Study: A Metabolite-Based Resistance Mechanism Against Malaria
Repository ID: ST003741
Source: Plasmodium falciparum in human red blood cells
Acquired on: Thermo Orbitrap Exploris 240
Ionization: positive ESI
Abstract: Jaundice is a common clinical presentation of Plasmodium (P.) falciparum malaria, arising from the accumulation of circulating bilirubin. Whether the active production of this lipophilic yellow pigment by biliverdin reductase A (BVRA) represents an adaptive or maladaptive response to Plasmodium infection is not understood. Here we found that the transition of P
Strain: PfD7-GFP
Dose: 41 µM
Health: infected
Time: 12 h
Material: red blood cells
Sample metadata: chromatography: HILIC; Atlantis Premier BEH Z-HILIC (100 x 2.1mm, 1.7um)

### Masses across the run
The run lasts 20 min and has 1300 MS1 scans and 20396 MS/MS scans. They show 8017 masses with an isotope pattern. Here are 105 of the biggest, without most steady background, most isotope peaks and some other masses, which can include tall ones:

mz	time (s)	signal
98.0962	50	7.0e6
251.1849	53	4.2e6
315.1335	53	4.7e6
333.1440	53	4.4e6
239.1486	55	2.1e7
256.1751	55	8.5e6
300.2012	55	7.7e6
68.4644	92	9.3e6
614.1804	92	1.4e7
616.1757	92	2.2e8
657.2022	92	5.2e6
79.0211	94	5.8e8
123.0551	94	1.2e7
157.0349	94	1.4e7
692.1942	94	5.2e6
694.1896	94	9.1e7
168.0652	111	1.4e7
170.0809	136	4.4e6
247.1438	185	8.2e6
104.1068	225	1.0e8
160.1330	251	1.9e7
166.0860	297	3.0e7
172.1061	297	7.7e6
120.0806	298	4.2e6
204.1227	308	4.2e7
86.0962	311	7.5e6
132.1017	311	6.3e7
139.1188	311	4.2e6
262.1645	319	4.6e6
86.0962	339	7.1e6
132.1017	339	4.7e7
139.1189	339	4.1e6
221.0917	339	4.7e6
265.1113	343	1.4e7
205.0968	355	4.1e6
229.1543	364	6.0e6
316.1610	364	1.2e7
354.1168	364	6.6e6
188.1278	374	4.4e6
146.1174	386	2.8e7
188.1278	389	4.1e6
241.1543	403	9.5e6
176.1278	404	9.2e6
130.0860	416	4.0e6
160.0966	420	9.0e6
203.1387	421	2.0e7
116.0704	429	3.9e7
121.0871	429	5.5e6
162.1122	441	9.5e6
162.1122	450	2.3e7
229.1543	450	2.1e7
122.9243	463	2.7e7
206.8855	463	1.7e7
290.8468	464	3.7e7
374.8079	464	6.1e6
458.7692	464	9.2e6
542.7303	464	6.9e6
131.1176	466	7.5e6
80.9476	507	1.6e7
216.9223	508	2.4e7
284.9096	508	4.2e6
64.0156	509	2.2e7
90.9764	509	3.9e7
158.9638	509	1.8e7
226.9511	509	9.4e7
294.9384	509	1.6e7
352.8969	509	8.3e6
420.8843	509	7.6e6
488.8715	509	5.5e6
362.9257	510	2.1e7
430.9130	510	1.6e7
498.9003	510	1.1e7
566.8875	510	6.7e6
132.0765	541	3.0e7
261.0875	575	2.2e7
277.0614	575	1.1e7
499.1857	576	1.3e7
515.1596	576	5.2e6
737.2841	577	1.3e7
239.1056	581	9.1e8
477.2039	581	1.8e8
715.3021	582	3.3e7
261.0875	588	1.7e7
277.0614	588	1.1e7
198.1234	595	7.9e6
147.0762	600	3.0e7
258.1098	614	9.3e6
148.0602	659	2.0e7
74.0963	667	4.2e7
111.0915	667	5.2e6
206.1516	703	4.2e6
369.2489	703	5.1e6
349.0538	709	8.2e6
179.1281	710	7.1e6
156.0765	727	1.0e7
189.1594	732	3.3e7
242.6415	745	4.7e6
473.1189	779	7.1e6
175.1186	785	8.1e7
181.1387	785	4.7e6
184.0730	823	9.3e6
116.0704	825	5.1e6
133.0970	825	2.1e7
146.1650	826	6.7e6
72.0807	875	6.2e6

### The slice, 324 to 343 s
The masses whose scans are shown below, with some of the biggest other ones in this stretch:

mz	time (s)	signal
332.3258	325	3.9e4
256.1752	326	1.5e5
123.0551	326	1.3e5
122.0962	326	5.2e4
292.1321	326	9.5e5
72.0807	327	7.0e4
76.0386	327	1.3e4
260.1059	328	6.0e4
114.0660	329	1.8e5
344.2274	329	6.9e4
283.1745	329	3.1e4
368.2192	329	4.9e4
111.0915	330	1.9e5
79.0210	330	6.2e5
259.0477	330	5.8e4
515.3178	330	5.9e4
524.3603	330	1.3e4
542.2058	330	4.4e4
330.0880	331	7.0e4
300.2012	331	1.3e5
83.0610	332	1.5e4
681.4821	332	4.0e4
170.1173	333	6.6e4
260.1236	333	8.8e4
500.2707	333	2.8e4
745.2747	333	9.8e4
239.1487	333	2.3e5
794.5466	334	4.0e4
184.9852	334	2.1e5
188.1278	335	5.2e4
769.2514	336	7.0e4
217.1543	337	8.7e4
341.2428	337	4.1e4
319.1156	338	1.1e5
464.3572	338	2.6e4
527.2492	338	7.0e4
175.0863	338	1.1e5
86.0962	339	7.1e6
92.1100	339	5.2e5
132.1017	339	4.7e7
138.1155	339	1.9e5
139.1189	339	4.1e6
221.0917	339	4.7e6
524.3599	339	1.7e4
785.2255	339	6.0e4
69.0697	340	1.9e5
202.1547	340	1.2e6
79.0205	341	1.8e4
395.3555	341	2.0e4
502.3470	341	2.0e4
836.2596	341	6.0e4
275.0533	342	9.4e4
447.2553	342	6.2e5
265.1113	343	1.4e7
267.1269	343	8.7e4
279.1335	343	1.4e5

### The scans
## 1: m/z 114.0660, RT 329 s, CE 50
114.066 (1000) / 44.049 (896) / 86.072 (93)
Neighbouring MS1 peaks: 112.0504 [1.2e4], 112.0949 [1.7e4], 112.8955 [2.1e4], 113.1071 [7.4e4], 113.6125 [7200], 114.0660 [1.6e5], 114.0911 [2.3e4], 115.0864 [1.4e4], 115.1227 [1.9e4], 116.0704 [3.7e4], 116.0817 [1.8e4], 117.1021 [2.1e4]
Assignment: [M+H]+ of C4H7N3O, probably Creatinine, CN1CC(=O)NC1=N. Estimated probability 0.85.
Assigned peaks: m/z 114.066 C4H8N3O+ precursor; m/z 86.072 C3H8N3+ loss of CO; m/z 44.049 C2H6N+ loss of C2H2N2O
Structure candidates for C4H7N3O [M+H]+, most likely first: 0.85 Creatinine, CN1CC(=O)NC1=N; 0.15 not listed

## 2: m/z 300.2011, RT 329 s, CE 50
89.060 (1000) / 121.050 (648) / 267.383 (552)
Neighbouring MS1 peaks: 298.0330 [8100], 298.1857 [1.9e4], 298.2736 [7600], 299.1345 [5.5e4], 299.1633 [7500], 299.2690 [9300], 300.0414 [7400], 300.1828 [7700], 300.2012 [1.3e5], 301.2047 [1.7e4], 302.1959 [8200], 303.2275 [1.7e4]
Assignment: Ion formula probably C12H30NO7+. Another ion of the same compound would help confirm this.

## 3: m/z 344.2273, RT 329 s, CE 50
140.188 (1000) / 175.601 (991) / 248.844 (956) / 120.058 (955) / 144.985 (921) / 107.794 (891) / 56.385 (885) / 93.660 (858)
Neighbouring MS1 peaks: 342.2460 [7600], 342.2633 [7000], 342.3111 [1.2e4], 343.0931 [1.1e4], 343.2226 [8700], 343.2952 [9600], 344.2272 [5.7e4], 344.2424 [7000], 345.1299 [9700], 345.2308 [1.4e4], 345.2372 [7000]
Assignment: Ion formula probably C14H34NO8+. This scan alone may not settle the call. Some main peaks are unassigned, so the spectrum may be mixed.

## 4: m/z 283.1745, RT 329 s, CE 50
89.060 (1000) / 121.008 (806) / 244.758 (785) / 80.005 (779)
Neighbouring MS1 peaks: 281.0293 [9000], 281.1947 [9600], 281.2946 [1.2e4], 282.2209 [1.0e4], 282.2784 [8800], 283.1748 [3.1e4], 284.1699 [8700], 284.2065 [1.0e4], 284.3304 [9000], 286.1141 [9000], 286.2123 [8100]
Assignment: Tentatively Hexaethylene glycol, OCCOCCOCCOCCOCCOCCO or a related isomer (C12H26O7, [M+H]+). Some main peaks are unassigned, so the spectrum may be mixed.

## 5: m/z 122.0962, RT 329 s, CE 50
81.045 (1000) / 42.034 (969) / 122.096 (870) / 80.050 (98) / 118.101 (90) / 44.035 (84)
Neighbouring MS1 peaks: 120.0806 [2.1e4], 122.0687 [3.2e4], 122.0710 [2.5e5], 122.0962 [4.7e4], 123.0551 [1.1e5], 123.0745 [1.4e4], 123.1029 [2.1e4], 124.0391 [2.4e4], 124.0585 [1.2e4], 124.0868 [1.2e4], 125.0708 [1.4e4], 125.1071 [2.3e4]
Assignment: Likely formula C8H11N ([M+H]+, ion C8H12N+). The spectrum may be mixed.

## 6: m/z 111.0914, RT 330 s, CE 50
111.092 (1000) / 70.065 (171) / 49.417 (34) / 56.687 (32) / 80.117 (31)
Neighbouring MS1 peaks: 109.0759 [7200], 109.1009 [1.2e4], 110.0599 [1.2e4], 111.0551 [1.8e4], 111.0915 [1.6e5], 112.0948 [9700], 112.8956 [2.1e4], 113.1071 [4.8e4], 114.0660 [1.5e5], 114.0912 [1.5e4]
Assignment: Composition C6H11N2+; not identified further. This scan alone may not settle the call. Estimated probability 0.97.
Assigned peaks: m/z 111.092 C6H11N2+ precursor; m/z 70.065 C4H8N+ loss of C2H3N

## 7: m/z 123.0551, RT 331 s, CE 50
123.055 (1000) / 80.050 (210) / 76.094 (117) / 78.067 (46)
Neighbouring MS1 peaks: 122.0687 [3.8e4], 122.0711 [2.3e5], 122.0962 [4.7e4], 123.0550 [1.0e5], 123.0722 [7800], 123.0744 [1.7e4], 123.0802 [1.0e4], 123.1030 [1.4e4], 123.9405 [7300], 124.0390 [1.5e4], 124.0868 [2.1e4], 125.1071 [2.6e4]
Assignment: Likely formula C6H6N2O ([M+H]+, ion C6H7N2O+). Estimated probability 0.87.
Assigned peaks: m/z 123.055 C6H7N2O+ precursor; m/z 80.050 C5H6N+ loss of HNCO
Structure candidates for C6H6N2O [M+H]+, most likely first: 0.43 Nicotinamide, NC(=O)c1cccnc1; 0.10 Isonicotinamide, NC(=O)c1ccncc1; 0.07 4H-pyrrolo[1,2-e][1,2,5]oxadiazine, C1=NOc2cccn2C1; 0.40 not listed

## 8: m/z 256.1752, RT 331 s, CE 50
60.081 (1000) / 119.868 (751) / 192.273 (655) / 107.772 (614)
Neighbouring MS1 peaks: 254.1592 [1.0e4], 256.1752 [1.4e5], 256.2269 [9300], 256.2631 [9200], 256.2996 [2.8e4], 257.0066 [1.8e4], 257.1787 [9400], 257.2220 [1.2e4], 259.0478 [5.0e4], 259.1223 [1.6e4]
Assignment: Ion formula probably C10H26NO6+. Another ion of the same compound would help confirm this. Some main peaks are unassigned, so the spectrum may be mixed.

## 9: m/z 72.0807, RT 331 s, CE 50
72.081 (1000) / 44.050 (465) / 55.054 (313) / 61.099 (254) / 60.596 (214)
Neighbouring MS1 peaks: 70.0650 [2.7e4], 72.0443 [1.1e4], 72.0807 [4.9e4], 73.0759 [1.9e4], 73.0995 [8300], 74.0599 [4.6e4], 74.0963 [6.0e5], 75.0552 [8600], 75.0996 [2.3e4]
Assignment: Likely formula C4H9N ([M+H]+, ion C4H10N+). Estimated probability 0.88.
Assigned peaks: m/z 72.081 C4H10N+ precursor; m/z 55.054 C4H7+ loss of NH3; m/z 44.050 C2H6N+ loss of C2H4
Structure candidates for C4H9N [M+H]+, most likely first: 0.34 Pyrrolidine, C1CCNC1; 0.03 butan-1-imine, CCCC=N; 0.63 not listed

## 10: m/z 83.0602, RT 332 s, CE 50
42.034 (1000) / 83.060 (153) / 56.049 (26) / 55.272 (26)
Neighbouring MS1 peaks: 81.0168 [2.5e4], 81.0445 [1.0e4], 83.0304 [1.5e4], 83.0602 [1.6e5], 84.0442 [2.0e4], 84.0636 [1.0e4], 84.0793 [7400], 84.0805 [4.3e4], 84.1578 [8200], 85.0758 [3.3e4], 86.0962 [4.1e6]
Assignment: Composition C4H7N2+; not identified further. Estimated probability 0.99.
Assigned peaks: m/z 83.060 C4H7N2+ precursor; m/z 42.034 C2H4N+ loss of C2H3N

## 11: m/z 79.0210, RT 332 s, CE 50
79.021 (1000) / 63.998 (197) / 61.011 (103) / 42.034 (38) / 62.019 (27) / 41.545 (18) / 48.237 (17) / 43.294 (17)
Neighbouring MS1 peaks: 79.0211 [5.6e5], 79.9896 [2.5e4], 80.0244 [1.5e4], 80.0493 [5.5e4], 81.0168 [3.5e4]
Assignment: [M+H]+ of C2H6OS, probably Dimethyl sulfoxide, C[S+](C)[O-]. Estimated probability 0.90.
Assigned peaks: m/z 79.021 C2H7OS+ precursor; m/z 61.011 C2H5S+ loss of H2O
Structure candidates for C2H6OS [M+H]+, most likely first: 0.90 Dimethyl sulfoxide, C[S+](C)[O-]; 0.10 not listed

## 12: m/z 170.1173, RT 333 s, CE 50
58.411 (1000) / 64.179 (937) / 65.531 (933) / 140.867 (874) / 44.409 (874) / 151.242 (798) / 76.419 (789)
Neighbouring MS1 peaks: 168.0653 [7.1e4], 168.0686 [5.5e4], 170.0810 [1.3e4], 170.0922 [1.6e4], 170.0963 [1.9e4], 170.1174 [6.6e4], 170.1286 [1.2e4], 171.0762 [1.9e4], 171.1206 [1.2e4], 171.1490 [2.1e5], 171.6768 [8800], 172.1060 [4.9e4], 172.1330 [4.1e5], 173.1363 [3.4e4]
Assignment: Ion formula probably C9H16NO2+. This scan alone may not settle the call. Some main peaks are unassigned, so the spectrum may be mixed.

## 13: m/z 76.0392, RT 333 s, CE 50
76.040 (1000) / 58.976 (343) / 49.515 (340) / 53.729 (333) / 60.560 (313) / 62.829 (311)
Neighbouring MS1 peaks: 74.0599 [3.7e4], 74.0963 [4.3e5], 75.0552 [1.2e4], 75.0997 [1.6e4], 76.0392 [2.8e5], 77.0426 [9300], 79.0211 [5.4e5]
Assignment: Composition C2H6NO2+; not identified further. This scan alone may not settle the call. Some main peaks are unassigned, so the spectrum may be mixed.

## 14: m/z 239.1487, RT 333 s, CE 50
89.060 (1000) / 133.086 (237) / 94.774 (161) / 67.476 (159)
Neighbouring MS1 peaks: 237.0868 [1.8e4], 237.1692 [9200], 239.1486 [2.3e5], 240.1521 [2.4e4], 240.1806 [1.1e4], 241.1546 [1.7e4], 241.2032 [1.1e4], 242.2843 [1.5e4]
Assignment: Likely formula C10H22O6 ([M+H]+, ion C10H23O6+). This scan alone may not settle the call. Estimated probability 0.74.
Assigned peaks: m/z 133.086 C6H13O3+; m/z 89.060 C4H9O2+
Structure candidates for C10H22O6 [M+H]+, most likely first: 0.41 pentaethylene glycol, OCCOCCOCCOCCOCCO; 0.03 COCC(O)COCCOCCOCCO; 0.56 not listed

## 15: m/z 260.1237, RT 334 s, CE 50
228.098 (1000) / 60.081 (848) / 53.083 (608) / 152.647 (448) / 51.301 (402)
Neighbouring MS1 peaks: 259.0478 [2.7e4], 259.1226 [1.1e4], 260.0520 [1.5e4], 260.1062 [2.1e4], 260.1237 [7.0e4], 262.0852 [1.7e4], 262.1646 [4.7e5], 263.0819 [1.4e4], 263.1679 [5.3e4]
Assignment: Ion formula probably C10H18N3O5+. Estimated probability 0.51.
Assigned peaks: m/z 228.098 C9H14N3O4+ loss of CH4O; m/z 60.081 C3H10N+

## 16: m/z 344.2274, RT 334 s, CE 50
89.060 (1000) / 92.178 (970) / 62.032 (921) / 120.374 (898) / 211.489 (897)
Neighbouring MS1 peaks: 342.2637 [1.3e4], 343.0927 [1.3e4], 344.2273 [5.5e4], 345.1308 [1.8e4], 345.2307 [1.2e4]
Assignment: Ion formula probably C14H34NO8+. This scan alone may not settle the call. Some main peaks are unassigned, so the spectrum may be mixed.

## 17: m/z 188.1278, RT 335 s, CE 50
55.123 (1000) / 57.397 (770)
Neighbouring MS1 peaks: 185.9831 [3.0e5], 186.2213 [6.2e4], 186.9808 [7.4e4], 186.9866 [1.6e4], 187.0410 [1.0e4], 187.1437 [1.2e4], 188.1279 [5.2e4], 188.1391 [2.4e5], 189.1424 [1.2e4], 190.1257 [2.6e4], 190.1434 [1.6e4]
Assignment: Ion formula probably C9H18NO3+. This scan alone may not settle the call. Some main peaks are unassigned, so the spectrum may be mixed. The spectrum may be mixed.

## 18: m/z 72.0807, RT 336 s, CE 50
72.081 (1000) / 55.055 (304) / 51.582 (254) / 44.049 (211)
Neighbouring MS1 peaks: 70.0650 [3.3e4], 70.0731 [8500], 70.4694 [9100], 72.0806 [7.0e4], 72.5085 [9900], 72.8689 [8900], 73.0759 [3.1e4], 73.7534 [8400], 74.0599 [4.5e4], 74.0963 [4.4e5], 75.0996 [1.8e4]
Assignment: Likely formula C4H9N ([M+H]+, ion C4H10N+). Estimated probability 0.88.
Assigned peaks: m/z 72.081 C4H10N+ precursor; m/z 55.055 C4H7+ loss of NH3; m/z 44.049 C2H6N+ loss of C2H4
Structure candidates for C4H9N [M+H]+, most likely first: 0.34 Pyrrolidine, C1CCNC1; 0.03 butan-1-imine, CCCC=N; 0.63 not listed

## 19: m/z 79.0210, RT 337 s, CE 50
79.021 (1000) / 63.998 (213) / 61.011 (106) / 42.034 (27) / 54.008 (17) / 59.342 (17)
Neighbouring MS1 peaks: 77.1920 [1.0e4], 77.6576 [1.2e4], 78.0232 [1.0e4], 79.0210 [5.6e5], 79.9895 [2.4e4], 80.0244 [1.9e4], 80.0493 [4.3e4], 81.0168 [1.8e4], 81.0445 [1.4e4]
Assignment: [M+H]+ of C2H6OS, probably Dimethyl sulfoxide, C[S+](C)[O-]. Estimated probability 0.89.
Assigned peaks: m/z 79.021 C2H7OS+ precursor; m/z 61.011 C2H5S+ loss of H2O
Structure candidates for C2H6OS [M+H]+, most likely first: 0.89 Dimethyl sulfoxide, C[S+](C)[O-]; 0.11 not listed

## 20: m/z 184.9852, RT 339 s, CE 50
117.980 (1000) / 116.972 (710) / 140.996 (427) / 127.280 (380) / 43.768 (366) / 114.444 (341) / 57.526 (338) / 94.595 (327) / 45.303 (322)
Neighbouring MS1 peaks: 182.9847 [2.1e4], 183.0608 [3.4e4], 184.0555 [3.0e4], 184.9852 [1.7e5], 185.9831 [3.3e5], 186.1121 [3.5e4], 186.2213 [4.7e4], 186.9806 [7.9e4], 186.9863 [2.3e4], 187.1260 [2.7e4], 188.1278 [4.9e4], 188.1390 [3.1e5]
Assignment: Reads as inorganic or metal-containing ion. This scan alone may not settle the call. Estimated probability 0.78.

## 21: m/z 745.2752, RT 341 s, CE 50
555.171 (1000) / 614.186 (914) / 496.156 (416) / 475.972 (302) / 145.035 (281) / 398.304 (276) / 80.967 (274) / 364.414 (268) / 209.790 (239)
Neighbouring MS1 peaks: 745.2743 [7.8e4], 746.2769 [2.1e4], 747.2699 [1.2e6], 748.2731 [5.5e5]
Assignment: No annotation.

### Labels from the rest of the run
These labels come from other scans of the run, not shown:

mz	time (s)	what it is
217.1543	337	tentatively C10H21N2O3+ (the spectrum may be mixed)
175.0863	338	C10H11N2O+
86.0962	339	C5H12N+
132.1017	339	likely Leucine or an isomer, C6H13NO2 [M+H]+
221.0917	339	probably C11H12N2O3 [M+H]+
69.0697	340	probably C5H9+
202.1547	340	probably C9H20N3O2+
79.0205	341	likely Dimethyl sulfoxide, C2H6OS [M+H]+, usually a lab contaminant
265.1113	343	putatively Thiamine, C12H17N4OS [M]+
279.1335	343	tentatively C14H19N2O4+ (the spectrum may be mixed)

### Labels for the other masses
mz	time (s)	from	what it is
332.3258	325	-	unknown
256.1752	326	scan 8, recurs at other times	tentatively C10H26NO6+ (the spectrum may be mixed) (perhaps background, or a peak's tail)
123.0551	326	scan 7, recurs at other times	probably C6H6N2O [M+H]+ (perhaps background, or a peak's tail)
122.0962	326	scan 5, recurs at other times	probably C8H11N [M+H]+ (the spectrum may be mixed) (perhaps background, or a peak's tail)
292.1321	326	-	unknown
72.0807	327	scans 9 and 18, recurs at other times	probably C4H9N [M+H]+ (perhaps background, or a peak's tail)
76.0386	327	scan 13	probably C2H6NO2+ (the spectrum may be mixed)
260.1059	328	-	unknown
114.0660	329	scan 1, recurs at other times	likely Creatinine, C4H7N3O [M+H]+ (perhaps background, or a peak's tail)
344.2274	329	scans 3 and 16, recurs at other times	tentatively C14H34NO8+ (the spectrum may be mixed) (perhaps background, or a peak's tail)
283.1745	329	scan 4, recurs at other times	tentatively Hexaethylene glycol or an isomer, C12H26O7 [M+H]+ (the spectrum may be mixed), usually a lab contaminant (perhaps background, or a peak's tail)
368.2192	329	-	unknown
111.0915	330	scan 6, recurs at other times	probably C6H11N2+ (perhaps background, or a peak's tail)
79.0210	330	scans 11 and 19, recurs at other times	likely Dimethyl sulfoxide, C2H6OS [M+H]+, usually a lab contaminant (perhaps background, or a peak's tail)
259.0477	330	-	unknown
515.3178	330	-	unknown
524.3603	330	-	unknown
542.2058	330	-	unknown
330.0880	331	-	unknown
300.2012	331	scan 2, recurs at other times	tentatively C12H30NO7+ (perhaps background, or a peak's tail)
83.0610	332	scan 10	C4H7N2+
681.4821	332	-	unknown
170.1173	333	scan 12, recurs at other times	tentatively C9H16NO2+ (the spectrum may be mixed) (perhaps background, or a peak's tail)
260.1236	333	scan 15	tentatively C10H18N3O5+
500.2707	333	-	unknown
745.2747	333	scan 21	unknown
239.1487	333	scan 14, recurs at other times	probably C10H22O6 [M+H]+ (perhaps background, or a peak's tail)
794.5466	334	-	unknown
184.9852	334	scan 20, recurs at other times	probably an inorganic or metal-containing ion (perhaps background, or a peak's tail)
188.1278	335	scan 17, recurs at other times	tentatively C9H18NO3+ (the spectrum may be mixed) (perhaps background, or a peak's tail)
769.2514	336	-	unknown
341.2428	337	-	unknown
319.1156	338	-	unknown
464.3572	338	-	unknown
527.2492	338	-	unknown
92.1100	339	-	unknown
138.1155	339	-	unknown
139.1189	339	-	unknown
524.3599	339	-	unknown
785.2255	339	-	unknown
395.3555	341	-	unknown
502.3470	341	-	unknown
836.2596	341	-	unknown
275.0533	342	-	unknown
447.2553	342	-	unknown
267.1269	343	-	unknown